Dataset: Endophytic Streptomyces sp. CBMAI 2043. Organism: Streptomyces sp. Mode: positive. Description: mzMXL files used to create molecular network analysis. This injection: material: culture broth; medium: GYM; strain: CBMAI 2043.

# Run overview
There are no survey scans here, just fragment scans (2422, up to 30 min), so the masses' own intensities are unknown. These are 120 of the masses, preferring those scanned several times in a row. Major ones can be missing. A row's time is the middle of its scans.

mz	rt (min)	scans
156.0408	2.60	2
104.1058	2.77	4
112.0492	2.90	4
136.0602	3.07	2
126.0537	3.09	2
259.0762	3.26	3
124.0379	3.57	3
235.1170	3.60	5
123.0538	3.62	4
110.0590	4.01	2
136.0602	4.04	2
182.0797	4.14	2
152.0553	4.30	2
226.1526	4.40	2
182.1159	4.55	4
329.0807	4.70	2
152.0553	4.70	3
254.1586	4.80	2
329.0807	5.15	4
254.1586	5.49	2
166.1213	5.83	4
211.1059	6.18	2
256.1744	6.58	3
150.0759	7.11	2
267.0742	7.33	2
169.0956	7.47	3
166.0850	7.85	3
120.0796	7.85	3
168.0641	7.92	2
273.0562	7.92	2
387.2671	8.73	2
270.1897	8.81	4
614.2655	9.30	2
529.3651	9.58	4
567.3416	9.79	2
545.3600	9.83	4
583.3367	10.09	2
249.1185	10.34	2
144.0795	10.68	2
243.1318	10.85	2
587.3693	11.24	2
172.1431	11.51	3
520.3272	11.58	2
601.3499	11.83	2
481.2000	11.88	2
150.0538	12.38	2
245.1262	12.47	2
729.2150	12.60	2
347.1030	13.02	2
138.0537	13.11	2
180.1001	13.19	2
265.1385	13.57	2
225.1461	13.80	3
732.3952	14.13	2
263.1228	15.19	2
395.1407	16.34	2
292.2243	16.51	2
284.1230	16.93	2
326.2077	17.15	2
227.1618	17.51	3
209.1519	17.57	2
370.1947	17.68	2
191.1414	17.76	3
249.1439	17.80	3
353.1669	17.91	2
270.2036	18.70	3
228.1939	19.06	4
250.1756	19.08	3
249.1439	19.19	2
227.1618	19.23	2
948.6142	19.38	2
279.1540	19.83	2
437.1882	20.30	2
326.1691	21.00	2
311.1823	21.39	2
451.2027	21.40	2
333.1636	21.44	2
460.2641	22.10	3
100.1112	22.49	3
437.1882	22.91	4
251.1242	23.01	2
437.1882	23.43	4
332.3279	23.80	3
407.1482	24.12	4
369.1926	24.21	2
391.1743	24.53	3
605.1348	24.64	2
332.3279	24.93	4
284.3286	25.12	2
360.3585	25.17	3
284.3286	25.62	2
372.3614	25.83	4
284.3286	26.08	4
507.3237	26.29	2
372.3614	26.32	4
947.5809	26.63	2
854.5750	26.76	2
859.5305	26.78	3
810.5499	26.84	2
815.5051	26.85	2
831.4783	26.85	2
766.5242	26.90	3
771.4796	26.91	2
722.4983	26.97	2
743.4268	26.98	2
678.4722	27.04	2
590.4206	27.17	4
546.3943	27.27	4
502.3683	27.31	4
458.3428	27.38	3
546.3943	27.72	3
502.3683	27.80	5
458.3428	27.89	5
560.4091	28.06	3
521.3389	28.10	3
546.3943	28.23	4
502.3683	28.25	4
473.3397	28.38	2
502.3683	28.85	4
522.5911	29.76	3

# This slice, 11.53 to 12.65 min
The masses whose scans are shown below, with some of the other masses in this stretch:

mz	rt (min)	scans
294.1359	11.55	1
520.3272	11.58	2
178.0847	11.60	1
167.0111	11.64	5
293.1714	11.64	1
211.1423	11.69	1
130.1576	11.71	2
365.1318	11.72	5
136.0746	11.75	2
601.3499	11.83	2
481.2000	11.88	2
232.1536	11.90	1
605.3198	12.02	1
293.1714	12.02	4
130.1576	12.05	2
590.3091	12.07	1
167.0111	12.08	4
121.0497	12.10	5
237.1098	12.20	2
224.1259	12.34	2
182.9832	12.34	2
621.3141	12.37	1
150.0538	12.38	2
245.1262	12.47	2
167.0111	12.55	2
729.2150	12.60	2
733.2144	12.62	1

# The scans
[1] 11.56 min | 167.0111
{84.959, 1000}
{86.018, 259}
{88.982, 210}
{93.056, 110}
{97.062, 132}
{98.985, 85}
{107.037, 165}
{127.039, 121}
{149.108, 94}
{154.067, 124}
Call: Unassigned.

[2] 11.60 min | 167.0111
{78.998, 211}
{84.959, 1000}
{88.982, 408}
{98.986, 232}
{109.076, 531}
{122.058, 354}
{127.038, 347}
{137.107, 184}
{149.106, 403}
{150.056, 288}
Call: No confident match or formula.

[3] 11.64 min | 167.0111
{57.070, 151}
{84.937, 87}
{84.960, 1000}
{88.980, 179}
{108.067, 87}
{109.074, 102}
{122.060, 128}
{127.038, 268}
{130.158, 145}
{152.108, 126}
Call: No annotation.

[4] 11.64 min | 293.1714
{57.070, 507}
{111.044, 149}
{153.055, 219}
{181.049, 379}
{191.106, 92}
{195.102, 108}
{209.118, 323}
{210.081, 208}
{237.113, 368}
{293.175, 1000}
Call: Best ion formula, uncertain: C17H25O4+. This scan alone may not settle the call.
Peaks: 57.070 C4H9+; 111.044 C6H7O2+; 153.055 C8H9O3+; 181.049 C9H9O4+; 191.106 C12H15O2+; 195.102 C11H15O3+ (C6H10O lost); 209.118 C12H17O3+ (C5H8O lost); 293.175 precursor

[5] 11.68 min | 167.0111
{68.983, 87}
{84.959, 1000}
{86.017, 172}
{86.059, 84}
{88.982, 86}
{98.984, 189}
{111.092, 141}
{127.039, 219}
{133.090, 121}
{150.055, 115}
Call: Not annotated.

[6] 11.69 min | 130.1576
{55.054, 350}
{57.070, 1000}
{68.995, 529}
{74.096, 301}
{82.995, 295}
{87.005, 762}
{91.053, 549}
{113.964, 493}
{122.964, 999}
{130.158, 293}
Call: Best ion formula, uncertain: C8H20N+. Much of the strong signal is not assigned to this ion.

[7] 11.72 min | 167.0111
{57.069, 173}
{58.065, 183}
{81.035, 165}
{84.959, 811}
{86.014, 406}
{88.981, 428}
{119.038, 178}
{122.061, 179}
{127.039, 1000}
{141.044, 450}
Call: No confident match or formula.

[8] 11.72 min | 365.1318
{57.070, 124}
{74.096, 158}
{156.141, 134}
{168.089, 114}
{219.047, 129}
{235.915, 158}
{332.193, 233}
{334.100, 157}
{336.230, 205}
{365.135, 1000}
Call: Small ions: 74.096 C4H12N+, 57.070 C4H9+.

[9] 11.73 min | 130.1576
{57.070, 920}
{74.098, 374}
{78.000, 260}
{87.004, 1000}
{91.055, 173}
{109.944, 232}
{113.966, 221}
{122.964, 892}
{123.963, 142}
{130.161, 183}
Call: Best ion formula, uncertain: C8H20N+. Much of the strong signal is not assigned to this ion.

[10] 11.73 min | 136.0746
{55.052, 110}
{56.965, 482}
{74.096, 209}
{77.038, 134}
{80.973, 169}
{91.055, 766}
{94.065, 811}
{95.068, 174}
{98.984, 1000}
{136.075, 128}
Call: The ion is C8H10NO+. Much of the strong signal is not assigned to this ion.

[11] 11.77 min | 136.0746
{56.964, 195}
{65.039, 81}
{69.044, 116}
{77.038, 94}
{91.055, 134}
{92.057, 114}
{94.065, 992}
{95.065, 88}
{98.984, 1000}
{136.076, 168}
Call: The ion is C8H10NO+. Much of the strong signal is not assigned to this ion.

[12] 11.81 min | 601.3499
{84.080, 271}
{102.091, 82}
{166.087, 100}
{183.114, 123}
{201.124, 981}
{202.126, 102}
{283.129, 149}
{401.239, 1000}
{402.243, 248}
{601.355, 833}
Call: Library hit: deferrioxamine E; C27H48N6O9; [M+H]+; O=C1CCC(=O)N(O)CCCCCNC(=O)CCC(=O)N(O)CCCCCNC(=O)CCC(=O)N(O)CCCCCN1.
Peaks: 84.080 C5H10N+; 102.091 C5H12NO+; 183.114 C9H15N2O2+; 201.124 C9H17N2O3+; 401.239 C18H33N4O6+; 601.355 precursor

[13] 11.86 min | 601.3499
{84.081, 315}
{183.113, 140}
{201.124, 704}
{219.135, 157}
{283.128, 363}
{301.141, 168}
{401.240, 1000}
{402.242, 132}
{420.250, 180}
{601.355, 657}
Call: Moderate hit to deferrioxamine E, O=C1CCC(=O)N(O)CCCCCNC(=O)CCC(=O)N(O)CCCCCNC(=O)CCC(=O)N(O)CCCCCN1; C27H48N6O9 as [M+H]+. The formula is firmer than the structure.
Peaks: 84.081 C5H10N+; 183.113 C9H15N2O2+; 201.124 C9H17N2O3+; 219.135 C10H15N6+; 283.128 C11H17N5O4+•; 301.141 C14H17N6O2+; 401.240 C18H33N4O6+; 601.355 precursor

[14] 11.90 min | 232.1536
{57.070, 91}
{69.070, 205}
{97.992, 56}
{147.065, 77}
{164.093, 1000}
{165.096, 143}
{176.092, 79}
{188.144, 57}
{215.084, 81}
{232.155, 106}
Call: Best ion formula, uncertain: C12H18N5+.
Peaks: 57.070 C4H9+; 69.070 C5H9+; 164.093 C7H10N5+ (C5H8 lost); 232.155 precursor

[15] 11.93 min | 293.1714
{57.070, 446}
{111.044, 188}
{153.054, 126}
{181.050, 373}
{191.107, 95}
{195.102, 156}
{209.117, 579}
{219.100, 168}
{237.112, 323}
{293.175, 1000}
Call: Best ion formula, uncertain: C17H25O4+. This scan alone may not settle the call.
Peaks: 57.070 C4H9+; 111.044 C6H7O2+; 153.054 C8H9O3+; 181.050 C9H9O4+; 191.107 C12H15O2+; 195.102 C11H15O3+ (C6H10O lost); 209.117 C12H17O3+ (C5H8O lost); 237.112 C13H17O4+ (C4H8 lost); 293.175 precursor

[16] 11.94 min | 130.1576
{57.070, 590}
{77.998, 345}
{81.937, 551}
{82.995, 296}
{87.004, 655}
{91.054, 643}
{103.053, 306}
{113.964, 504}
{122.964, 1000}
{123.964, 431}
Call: Best ion formula, uncertain: C8H20N+. Much of the strong signal is not assigned to this ion.

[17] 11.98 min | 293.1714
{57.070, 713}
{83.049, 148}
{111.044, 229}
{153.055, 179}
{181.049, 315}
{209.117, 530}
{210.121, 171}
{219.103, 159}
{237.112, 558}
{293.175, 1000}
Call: Best ion formula, uncertain: C17H25O4+. This scan alone may not settle the call.
Peaks: 57.070 C4H9+; 83.049 C5H7O+; 111.044 C6H7O2+; 153.055 C8H9O3+; 181.049 C9H9O4+; 209.117 C12H17O3+ (C5H8O lost); 237.112 C13H17O4+ (C4H8 lost); 293.175 precursor

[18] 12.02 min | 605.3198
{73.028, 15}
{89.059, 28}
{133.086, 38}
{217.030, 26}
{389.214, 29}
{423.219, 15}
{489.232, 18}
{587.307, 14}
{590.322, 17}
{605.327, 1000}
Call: Small ions: 133.086 C6H13O3+, 89.059 C4H9O2+, 73.028 C3H5O2+. Possible markers: 133.086 (polyethylene glycol unit), 89.059 (polyethylene glycol unit).

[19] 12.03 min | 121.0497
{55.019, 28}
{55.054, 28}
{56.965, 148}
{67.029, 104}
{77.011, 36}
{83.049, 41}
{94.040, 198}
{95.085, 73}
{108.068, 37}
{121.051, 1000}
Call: Tentatively Purine, c1ncc2nc[nH]c2n1 or a related isomer (C5H4N4, [M+H]+).

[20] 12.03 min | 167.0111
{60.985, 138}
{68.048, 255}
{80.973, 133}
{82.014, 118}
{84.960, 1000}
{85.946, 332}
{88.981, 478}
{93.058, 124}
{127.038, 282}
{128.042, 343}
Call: Reads as inorganic or metal-containing ion. This scan alone may not settle the call.

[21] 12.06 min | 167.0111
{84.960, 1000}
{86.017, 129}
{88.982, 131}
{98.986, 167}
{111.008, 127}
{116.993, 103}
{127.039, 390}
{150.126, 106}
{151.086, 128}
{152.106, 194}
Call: Reads as inorganic or metal-containing ion. This scan alone may not settle the call.

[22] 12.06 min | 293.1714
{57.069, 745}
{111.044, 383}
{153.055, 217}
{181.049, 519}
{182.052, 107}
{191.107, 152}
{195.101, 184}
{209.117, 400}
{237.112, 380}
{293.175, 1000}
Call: Best ion formula, uncertain: C17H25O4+. This scan alone may not settle the call.
Peaks: 57.069 C4H9+; 111.044 C6H7O2+; 153.055 C8H9O3+; 181.049 C9H9O4+; 191.107 C12H15O2+; 195.101 C11H15O3+ (C6H10O lost); 209.117 C12H17O3+ (C5H8O lost); 237.112 C13H17O4+ (C4H8 lost); 293.175 precursor

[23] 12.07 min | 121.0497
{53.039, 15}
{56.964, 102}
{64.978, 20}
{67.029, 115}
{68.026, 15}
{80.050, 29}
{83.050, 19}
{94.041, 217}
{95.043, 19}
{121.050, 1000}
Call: [M+H]+ of C5H4N4; best candidate, uncertain: Purine, c1ncc2nc[nH]c2n1. This scan alone may not settle the call.
Chance of each structure for C5H4N4 [M+H]+: Purine, c1ncc2nc[nH]c2n1, p=0.67; 2-(1H-azirin-2-yl)-1,3,5-triazine, C1=C(c2ncncn2)N1, p=0.05; 1H-pyrrolo[2,3-d]imidazol-5-imine, N=C1C=c2[nH]cnc2=N1, p=0.05; 2,4,7,8-tetrazabicyclo[4.2.1]nona-1(8),2,4,6(9)-tetraene, C1=NC=Nc2cc1[nH]n2, p=0.03; other, p=0.20
Peaks: 67.029 C3H3N2+ (C2H2N2 lost); 94.041 C4H4N3+ (HCN lost); 121.050 precursor

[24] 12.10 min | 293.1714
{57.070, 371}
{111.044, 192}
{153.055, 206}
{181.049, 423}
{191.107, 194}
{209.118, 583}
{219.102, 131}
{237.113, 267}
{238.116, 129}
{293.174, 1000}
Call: Best ion formula, uncertain: C17H25O4+. This scan alone may not settle the call.
Peaks: 57.070 C4H9+; 111.044 C6H7O2+; 153.055 C8H9O3+; 181.049 C9H9O4+; 191.107 C12H15O2+; 209.118 C12H17O3+ (C5H8O lost); 219.102 C13H15O3+ (C4H10O lost); 293.174 precursor

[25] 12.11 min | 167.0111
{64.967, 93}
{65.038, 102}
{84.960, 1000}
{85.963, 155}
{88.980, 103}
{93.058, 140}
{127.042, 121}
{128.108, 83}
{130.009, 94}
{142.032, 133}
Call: Reads as inorganic or metal-containing ion. This scan alone may not settle the call.

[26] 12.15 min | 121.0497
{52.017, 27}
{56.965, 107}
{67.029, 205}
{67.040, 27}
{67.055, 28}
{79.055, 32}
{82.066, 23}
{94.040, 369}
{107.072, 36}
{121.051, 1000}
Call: [M+H]+ of C5H4N4; best candidate, uncertain: Purine, c1ncc2nc[nH]c2n1. This scan alone may not settle the call.
Chance of each structure for C5H4N4 [M+H]+: Purine, c1ncc2nc[nH]c2n1, p=0.67; 2-(1H-azirin-2-yl)-1,3,5-triazine, C1=C(c2ncncn2)N1, p=0.05; 1H-pyrrolo[2,3-d]imidazol-5-imine, N=C1C=c2[nH]cnc2=N1, p=0.05; 2,4,7,8-tetrazabicyclo[4.2.1]nona-1(8),2,4,6(9)-tetraene, C1=NC=Nc2cc1[nH]n2, p=0.03; other, p=0.20
Peaks: 52.017 C3H2N+ (C2H3N3 lost); 67.029 C3H3N2+ (C2H2N2 lost); 94.040 C4H4N3+ (HCN lost); 121.051 precursor

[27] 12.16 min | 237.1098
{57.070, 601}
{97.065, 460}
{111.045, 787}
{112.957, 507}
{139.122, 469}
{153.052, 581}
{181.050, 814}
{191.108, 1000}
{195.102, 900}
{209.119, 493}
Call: Neutral losses: C2H2O to 195.102, C4H8 to 181.050. Small ions: 97.065 C6H9O+, 57.070 C4H9+.

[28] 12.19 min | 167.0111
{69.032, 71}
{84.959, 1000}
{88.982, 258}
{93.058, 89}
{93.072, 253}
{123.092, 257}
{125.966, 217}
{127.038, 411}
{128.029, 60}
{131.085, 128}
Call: Reads as inorganic or metal-containing ion. This scan alone may not settle the call.

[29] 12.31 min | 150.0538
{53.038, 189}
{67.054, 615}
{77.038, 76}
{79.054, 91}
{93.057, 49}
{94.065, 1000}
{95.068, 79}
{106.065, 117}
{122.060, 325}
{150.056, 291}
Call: The ion is C8H8NO2+.
Peaks: 53.038 C4H5+ (C4H3NO2 lost); 67.054 C5H7+ (C3HNO2 lost); 77.038 C6H5+ (C2H3NO2 lost); 79.054 C6H7+ (C2HNO2 lost); 94.065 C6H8N+ (C2O2 lost); 106.065 C7H8N+ (CO2 lost); 122.060 C7H8NO+ (CO lost); 150.056 precursor

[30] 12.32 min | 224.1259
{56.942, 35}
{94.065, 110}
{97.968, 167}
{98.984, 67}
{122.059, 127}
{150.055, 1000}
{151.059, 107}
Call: The ion is C12H18NO3+.
Peaks: 94.065 C6H8N+; 122.059 C7H8NO+; 150.055 C8H8NO2+ (C4H10O lost)

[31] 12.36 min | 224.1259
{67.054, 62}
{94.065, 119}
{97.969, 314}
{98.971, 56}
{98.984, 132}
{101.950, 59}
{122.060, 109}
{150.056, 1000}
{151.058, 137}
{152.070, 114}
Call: The ion is C12H18NO3+.
Peaks: 67.054 C5H7+; 94.065 C6H8N+; 122.060 C7H8NO+; 150.056 C8H8NO2+ (C4H10O lost); 152.070 C8H10NO2+ (C4H8O lost)

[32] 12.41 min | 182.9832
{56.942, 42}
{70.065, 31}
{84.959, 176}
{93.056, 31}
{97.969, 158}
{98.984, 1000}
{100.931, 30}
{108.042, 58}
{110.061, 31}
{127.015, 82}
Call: Reads as inorganic or metal-containing ion.

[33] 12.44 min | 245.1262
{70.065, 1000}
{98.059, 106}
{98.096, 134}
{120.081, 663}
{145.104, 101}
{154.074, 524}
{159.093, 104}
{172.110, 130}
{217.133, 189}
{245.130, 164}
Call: Tentatively cyclo(L-Phe-D-Pro), O=C1NC(Cc2ccccc2)C(=O)N2CCCC12 or a related isomer (C14H16N2O2, [M+H]+). Likely class: Carboxylic acids and derivatives.
Peaks: 70.065 C4H8N+; 98.096 C6H12N+; 120.081 C8H10N+; 154.074 C7H10N2O2+•; 217.133 C13H17N2O+ (CO lost); 245.130 precursor

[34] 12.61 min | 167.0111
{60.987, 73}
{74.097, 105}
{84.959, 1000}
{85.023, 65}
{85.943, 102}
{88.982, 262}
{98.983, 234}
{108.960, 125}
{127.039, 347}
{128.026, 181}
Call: Reads as inorganic or metal-containing ion.

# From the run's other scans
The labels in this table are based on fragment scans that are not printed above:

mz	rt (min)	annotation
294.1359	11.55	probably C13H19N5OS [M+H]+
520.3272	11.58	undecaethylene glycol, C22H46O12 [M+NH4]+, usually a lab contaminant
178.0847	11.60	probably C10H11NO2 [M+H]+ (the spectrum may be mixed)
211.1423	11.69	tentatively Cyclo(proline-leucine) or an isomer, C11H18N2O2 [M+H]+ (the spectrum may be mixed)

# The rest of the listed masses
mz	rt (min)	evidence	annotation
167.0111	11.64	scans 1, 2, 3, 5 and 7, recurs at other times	no label (perhaps background, or a peak's tail)
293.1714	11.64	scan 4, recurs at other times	tentatively C17H25O4+ (perhaps background, or a peak's tail)
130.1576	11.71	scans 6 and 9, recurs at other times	tentatively C8H20N+ (the spectrum may be mixed) (perhaps background, or a peak's tail)
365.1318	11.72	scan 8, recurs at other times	no label (perhaps background, or a peak's tail)
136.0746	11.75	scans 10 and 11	probably C8H10NO+ (the spectrum may be mixed)
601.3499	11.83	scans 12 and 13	putatively deferrioxamine E, C27H48N6O9 [M+H]+
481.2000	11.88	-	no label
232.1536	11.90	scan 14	tentatively C12H18N5+
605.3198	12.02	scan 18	no label
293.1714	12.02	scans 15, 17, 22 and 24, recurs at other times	tentatively C17H25O4+ (perhaps background, or a peak's tail)
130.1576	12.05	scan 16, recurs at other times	tentatively C8H20N+ (the spectrum may be mixed) (perhaps background, or a peak's tail)
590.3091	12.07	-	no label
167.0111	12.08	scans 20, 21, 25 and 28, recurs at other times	probably an inorganic or metal-containing ion (perhaps background, or a peak's tail)
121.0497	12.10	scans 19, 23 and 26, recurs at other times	tentatively Purine or an isomer, C5H4N4 [M+H]+ (perhaps background, or a peak's tail)
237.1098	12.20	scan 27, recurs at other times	no label (perhaps background, or a peak's tail)
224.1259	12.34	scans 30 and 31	C12H18NO3+
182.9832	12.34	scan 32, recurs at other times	probably an inorganic or metal-containing ion (perhaps background, or a peak's tail)
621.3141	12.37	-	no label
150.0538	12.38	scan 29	C8H8NO2+
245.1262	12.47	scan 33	tentatively cyclo(L-Phe-D-Pro) or an isomer, C14H16N2O2 [M+H]+
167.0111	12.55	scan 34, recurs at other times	probably an inorganic or metal-containing ion (perhaps background, or a peak's tail)
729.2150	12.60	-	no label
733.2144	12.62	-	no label